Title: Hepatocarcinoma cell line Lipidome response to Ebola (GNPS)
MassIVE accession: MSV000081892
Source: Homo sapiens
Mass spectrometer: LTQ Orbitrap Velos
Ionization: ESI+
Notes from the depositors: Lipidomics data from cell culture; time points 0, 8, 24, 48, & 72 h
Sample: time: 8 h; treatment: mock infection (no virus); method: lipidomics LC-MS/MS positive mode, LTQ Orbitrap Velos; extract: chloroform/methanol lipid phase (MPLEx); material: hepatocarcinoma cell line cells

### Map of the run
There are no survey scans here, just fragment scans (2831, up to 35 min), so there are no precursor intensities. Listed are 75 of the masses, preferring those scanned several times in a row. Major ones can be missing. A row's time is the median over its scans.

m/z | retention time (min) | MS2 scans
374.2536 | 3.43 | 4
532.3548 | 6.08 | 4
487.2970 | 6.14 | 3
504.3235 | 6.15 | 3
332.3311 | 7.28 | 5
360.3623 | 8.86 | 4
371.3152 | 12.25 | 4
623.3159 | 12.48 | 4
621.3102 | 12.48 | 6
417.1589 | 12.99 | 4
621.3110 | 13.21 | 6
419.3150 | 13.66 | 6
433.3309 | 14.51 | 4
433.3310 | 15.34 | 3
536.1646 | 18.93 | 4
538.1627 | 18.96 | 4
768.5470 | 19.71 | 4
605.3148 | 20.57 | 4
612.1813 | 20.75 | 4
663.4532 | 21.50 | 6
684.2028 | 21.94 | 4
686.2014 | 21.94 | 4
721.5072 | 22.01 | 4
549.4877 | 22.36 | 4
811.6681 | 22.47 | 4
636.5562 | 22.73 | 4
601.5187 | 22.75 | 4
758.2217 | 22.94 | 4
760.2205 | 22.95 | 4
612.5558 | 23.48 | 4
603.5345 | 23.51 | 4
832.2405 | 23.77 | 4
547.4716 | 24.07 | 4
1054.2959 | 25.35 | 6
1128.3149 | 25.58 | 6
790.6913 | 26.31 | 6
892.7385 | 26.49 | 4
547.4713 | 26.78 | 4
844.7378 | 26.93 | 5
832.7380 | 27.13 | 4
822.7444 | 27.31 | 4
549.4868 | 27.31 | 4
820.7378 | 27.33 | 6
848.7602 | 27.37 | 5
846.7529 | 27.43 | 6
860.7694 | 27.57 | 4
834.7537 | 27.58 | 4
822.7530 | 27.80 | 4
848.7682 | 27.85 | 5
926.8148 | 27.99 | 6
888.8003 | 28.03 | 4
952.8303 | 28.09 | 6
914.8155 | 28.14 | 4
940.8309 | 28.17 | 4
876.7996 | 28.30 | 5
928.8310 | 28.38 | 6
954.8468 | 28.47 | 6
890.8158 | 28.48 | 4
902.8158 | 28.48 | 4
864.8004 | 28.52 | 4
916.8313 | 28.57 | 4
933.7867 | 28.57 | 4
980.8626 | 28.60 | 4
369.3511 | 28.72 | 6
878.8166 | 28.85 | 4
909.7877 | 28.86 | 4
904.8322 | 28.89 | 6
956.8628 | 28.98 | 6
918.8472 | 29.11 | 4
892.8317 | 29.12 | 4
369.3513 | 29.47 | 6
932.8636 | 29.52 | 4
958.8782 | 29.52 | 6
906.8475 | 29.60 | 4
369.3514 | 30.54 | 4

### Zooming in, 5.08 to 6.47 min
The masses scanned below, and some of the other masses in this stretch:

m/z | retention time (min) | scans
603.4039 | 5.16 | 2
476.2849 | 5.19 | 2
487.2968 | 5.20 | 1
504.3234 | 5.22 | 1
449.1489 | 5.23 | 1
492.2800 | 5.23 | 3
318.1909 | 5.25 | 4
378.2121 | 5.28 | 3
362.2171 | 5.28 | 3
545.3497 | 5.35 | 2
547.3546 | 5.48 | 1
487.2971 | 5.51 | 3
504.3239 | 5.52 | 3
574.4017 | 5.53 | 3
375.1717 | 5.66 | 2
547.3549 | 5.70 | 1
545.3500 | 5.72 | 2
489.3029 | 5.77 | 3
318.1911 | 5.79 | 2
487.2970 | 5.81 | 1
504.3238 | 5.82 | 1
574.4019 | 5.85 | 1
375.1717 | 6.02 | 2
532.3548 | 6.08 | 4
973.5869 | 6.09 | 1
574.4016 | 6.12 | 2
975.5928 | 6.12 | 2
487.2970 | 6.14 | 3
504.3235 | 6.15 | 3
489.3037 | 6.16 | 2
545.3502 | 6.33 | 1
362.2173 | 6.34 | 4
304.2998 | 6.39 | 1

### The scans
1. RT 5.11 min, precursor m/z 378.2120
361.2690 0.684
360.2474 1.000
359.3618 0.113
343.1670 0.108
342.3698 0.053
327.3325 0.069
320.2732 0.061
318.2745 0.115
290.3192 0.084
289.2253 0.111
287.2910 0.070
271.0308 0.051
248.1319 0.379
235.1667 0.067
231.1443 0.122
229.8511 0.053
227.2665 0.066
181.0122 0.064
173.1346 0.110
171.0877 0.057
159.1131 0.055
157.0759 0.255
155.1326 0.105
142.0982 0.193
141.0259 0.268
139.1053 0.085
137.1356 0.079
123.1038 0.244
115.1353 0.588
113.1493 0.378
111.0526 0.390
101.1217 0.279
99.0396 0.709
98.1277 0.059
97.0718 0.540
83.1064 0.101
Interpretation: Fragments with one fitting formula: 171.0877 C6H11N4O2+, 159.1131 C7H15N2O2+, 157.0759 C10H9N2+. No formula scored well. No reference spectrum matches.

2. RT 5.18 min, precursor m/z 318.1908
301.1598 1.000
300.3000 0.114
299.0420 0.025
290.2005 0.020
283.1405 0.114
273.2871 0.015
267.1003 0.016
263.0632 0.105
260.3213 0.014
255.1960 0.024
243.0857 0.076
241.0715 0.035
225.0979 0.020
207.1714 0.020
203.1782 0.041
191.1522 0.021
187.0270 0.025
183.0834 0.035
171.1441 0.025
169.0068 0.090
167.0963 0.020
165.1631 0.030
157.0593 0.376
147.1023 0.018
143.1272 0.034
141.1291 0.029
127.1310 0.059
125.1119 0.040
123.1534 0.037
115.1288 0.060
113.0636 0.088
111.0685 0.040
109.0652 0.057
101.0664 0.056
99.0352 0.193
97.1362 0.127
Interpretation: The ion is C15H28NO6+. This scan alone may not settle the call.

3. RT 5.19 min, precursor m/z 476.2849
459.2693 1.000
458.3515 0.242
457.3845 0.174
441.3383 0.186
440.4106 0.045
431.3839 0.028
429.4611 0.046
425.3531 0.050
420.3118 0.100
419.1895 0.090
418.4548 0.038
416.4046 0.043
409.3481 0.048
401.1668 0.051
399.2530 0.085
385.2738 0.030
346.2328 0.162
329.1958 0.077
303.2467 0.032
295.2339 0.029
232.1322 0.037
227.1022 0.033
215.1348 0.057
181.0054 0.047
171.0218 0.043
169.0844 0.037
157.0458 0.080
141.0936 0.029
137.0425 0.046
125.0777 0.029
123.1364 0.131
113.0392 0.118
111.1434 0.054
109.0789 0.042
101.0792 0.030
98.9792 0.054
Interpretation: Tentative composition C23H42NO9+. This scan alone may not settle the call. Some main peaks are unassigned, so the spectrum may be mixed.

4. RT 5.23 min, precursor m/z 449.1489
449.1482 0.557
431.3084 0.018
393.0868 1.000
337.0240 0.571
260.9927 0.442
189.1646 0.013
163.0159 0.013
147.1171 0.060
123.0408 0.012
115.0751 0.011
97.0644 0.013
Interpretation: Precursor loses C4H8 to 393.0868. Fragments with one fitting formula: 147.1171 C11H15+. Candidate ion formulas, none certain: C20H25N4O6S+ 0.32. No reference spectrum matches.

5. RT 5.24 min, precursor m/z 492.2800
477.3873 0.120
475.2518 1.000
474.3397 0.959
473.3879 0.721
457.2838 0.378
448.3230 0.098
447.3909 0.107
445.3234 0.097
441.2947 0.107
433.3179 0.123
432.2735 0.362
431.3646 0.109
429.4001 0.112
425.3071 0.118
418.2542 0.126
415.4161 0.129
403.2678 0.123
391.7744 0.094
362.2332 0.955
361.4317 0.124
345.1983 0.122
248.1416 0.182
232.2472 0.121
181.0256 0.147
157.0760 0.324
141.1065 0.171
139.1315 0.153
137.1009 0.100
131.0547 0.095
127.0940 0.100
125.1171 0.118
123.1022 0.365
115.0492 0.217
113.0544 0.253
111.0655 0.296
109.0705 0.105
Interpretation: The ion is C23H42NO10+. This scan alone may not settle the call. Some main peaks are unassigned, so the spectrum may be mixed.

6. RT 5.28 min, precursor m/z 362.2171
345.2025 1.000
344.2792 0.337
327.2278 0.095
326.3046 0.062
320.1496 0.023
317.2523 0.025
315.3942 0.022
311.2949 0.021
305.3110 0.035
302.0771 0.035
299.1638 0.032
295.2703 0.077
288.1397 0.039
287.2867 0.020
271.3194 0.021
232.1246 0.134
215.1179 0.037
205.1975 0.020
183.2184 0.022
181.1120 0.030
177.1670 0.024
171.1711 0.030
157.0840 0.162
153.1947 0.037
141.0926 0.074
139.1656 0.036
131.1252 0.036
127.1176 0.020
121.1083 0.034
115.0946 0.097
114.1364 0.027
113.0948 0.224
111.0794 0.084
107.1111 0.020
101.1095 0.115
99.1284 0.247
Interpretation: The ion is C17H32NO7+. This scan alone may not settle the call. Some main peaks are unassigned, so the spectrum may be mixed.

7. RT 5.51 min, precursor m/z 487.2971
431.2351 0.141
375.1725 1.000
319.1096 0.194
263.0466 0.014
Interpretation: [M+H]+ of C29H43O4P; best candidate, uncertain: CC(C)(C)c1cc2c(c(C(C)(C)C)c1)OP(=O)(O)Oc1c(cc(C(C)(C)C)cc1C(C)(C)C)C2.
Peak assignments:
  319.1096: C17H20O4P+
  375.1725: C21H28O4P+
  431.2351: C25H36O4P+ loss of C4H8
Possible structures for C29H43O4P [M+H]+ (probability):
  CC(C)(C)c1cc2c(c(C(C)(C)C)c1)OP(=O)(O)Oc1c(cc(C(C)(C)C)cc1C(C)(C)C)C2: 54%
  CC(C)(C)c1ccc2c(C(C)(C)C)c1Cc1c(C(C)(C)C)ccc(c1C(C)(C)C)OP(=O)(O)O2: 4%
  COP1(=O)Oc2c(cc(C(C)(C)C)cc2C(C)(C)C)-c2cc(C(C)(C)C)cc(C(C)(C)C)c2O1: 4%
  CC(C)(C)c1cc2c(c(C(C)(C)C)c1)Cc1c(cc(C(C)(C)C)cc1C(C)(C)C)OP(=O)(O)O2: 4%
  none of these: 34%

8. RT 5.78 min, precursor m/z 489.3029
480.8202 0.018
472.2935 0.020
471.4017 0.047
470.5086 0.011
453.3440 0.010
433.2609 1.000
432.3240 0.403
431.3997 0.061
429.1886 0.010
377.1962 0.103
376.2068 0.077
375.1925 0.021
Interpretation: Tentative composition C29H44O4P+. What was isolated is the M+2 isotope of that ion.

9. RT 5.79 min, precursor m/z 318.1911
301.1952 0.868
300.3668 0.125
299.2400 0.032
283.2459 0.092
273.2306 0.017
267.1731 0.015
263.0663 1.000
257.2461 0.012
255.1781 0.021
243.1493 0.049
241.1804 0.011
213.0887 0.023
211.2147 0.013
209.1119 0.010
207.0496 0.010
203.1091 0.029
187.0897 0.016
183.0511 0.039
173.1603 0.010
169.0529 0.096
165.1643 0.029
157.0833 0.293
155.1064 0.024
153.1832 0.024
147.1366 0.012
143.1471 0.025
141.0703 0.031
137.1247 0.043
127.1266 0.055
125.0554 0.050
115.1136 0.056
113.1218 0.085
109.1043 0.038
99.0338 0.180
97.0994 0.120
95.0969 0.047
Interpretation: The ion is C15H28NO6+. This scan alone may not settle the call. Some main peaks are unassigned, so the spectrum may be mixed.

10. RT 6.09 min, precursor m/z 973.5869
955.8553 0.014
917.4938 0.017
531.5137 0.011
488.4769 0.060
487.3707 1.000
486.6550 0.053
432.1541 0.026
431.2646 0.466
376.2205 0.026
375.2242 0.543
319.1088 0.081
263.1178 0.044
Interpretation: Tentative composition C58H87O8P2+. This scan alone may not settle the call.
Peak assignments:
  263.1178: C8H25O5P2+
  319.1088: C17H20O4P+

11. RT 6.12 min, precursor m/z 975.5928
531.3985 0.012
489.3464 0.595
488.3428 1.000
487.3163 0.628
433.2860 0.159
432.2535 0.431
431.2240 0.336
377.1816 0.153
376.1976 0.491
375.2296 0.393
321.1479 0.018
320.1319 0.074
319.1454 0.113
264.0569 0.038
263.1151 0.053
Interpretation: Tentative composition C58H87O8P2+. What was isolated is the M+2 isotope of that ion.

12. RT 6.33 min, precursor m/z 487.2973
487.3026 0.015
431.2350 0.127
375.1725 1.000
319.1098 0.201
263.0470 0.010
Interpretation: [M+H]+ of C29H43O4P; best candidate, uncertain: CC(C)(C)c1cc2c(c(C(C)(C)C)c1)OP(=O)(O)Oc1c(cc(C(C)(C)C)cc1C(C)(C)C)C2.
Peak assignments:
  319.1098: C17H20O4P+
  375.1725: C21H28O4P+
  431.2350: C25H36O4P+ loss of C4H8
  487.3026: C29H44O4P+ precursor
Possible structures for C29H43O4P [M+H]+ (probability):
  CC(C)(C)c1cc2c(c(C(C)(C)C)c1)OP(=O)(O)Oc1c(cc(C(C)(C)C)cc1C(C)(C)C)C2: 54%
  CC(C)(C)c1ccc2c(C(C)(C)C)c1Cc1c(C(C)(C)C)ccc(c1C(C)(C)C)OP(=O)(O)O2: 4%
  COP1(=O)Oc2c(cc(C(C)(C)C)cc2C(C)(C)C)-c2cc(C(C)(C)C)cc(C(C)(C)C)c2O1: 4%
  CC(C)(C)c1cc2c(c(C(C)(C)C)c1)Cc1c(cc(C(C)(C)C)cc1C(C)(C)C)OP(=O)(O)O2: 4%
  none of these: 34%

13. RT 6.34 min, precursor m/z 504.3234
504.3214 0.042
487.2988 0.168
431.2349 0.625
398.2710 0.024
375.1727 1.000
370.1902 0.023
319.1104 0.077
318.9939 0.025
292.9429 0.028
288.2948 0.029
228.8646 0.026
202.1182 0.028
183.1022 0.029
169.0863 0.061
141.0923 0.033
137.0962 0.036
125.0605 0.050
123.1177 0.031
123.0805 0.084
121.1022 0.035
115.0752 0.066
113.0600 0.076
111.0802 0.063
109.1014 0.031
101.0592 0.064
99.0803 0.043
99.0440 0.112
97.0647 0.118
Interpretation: Comes out with scan 12, and the two masses fit one molecule, C29H43O4P, as [M+H]+ there and [M+NH4]+ here. So this ion is probably C29H47NO4P+.
Peak assignments:
  97.0647: C6H9O+
  99.0803: C6H11O+
  111.0802: C7H11O+
  123.0805: C8H11O+
  319.1104: C17H20O4P+
  375.1727: C21H28O4P+
  431.2349: C25H36O4P+ loss of C4H11N
  487.2988: C29H44O4P+ loss of NH3
  504.3214: C29H47NO4P+ precursor
Possible structures for C29H43O4P [M+NH4]+ (probability):
  CC(C)(C)c1cc2c(c(C(C)(C)C)c1)OP(=O)(O)Oc1c(cc(C(C)(C)C)cc1C(C)(C)C)C2: 47%
  none of these: 53%

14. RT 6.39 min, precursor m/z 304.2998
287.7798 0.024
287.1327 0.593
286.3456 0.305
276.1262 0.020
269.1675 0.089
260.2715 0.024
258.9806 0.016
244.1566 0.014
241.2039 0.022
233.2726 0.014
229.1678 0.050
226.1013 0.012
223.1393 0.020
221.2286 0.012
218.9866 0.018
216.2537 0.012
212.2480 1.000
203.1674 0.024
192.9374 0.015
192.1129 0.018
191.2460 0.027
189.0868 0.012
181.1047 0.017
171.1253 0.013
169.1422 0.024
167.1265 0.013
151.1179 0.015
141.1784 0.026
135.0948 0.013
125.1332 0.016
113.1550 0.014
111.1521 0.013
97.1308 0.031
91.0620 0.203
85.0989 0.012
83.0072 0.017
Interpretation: Tentative composition C21H38N+. This scan alone may not settle the call.

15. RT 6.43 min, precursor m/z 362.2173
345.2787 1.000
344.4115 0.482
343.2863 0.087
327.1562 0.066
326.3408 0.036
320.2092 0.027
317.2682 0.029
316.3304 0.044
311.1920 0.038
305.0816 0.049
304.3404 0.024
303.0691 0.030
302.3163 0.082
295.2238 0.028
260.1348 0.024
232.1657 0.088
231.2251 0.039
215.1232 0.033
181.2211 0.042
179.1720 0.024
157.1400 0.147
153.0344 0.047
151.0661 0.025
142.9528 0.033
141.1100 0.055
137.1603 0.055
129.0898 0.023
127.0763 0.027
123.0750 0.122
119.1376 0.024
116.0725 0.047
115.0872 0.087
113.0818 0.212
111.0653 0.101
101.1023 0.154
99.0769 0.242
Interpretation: The ion is C17H32NO7+. This scan alone may not settle the call. Some main peaks are unassigned, so the spectrum may be mixed.

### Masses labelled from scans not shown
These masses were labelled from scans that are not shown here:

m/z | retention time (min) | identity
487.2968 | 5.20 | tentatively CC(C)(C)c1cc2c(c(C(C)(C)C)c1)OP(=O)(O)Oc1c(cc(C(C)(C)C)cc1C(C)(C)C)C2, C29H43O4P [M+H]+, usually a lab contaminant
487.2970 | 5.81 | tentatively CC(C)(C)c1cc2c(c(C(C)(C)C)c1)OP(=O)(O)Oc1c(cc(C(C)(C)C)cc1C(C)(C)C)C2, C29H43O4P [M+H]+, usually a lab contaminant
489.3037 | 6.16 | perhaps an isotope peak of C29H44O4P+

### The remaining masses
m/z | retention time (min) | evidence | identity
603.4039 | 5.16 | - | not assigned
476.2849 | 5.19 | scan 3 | tentatively C23H42NO9+ (the spectrum may be mixed)
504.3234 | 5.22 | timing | probably [M+NH4]+ of the molecule that gives 487.2968 (C29H43O4P), usually a lab contaminant
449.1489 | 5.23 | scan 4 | not assigned
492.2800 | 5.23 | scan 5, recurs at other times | probably C23H42NO10+ (the spectrum may be mixed) (perhaps background, or a peak's tail)
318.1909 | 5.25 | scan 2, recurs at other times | probably C15H28NO6+ (perhaps background, or a peak's tail)
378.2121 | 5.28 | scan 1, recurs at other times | not assigned (perhaps background, or a peak's tail)
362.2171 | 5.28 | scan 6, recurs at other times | probably C17H32NO7+ (the spectrum may be mixed) (perhaps background, or a peak's tail)
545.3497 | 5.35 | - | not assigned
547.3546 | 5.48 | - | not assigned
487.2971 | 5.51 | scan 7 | tentatively CC(C)(C)c1cc2c(c(C(C)(C)C)c1)OP(=O)(O)Oc1c(cc(C(C)(C)C)cc1C(C)(C)C)C2, C29H43O4P [M+H]+, usually a lab contaminant
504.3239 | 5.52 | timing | probably [M+NH4]+ of the molecule that gives 487.2971 (C29H43O4P), usually a lab contaminant
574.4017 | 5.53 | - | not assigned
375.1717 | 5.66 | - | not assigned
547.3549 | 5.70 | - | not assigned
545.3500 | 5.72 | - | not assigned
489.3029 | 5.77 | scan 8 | perhaps an isotope peak of C29H44O4P+
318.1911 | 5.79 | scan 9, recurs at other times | probably C15H28NO6+ (the spectrum may be mixed) (perhaps background, or a peak's tail)
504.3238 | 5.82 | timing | probably [M+NH4]+ of the molecule that gives 487.2970 (C29H43O4P), usually a lab contaminant
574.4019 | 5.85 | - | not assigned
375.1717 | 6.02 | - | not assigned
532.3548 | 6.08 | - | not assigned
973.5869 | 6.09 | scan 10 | tentatively C58H87O8P2+
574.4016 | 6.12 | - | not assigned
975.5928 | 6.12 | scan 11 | perhaps an isotope peak of C58H87O8P2+
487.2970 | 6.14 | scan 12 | tentatively CC(C)(C)c1cc2c(c(C(C)(C)C)c1)OP(=O)(O)Oc1c(cc(C(C)(C)C)cc1C(C)(C)C)C2, C29H43O4P [M+H]+, usually a lab contaminant
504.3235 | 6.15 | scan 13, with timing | probably [M+NH4]+ of the molecule that gives 487.2970 (C29H43O4P), usually a lab contaminant
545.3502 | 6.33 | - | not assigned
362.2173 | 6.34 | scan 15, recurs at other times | probably C17H32NO7+ (the spectrum may be mixed) (perhaps background, or a peak's tail)
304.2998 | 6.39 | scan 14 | tentatively C21H38N+

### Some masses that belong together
- At 5.20 min, 2 masses probably come from one molecule, tentatively CC(C)(C)c1cc2c(c(C(C)(C)C)c1)OP(=O)(O)Oc1c(cc(C(C)(C)C)cc1C(C)(C)C)C2 (C29H43O4P), usually a lab contaminant: 487.2968 [M+H]+ and 504.3234 [M+NH4]+.
- At 5.51 min, 2 masses probably come from one molecule, tentatively CC(C)(C)c1cc2c(c(C(C)(C)C)c1)OP(=O)(O)Oc1c(cc(C(C)(C)C)cc1C(C)(C)C)C2 (C29H43O4P), usually a lab contaminant: 487.2971 [M+H]+ and 504.3239 [M+NH4]+.
- At 5.81 min, 2 masses probably come from one molecule, tentatively CC(C)(C)c1cc2c(c(C(C)(C)C)c1)OP(=O)(O)Oc1c(cc(C(C)(C)C)cc1C(C)(C)C)C2 (C29H43O4P), usually a lab contaminant: 487.2970 [M+H]+ and 504.3238 [M+NH4]+.
- At 6.14 min, 2 masses probably come from one molecule, tentatively CC(C)(C)c1cc2c(c(C(C)(C)C)c1)OP(=O)(O)Oc1c(cc(C(C)(C)C)cc1C(C)(C)C)C2 (C29H43O4P), usually a lab contaminant: 487.2970 [M+H]+ and 504.3235 [M+NH4]+.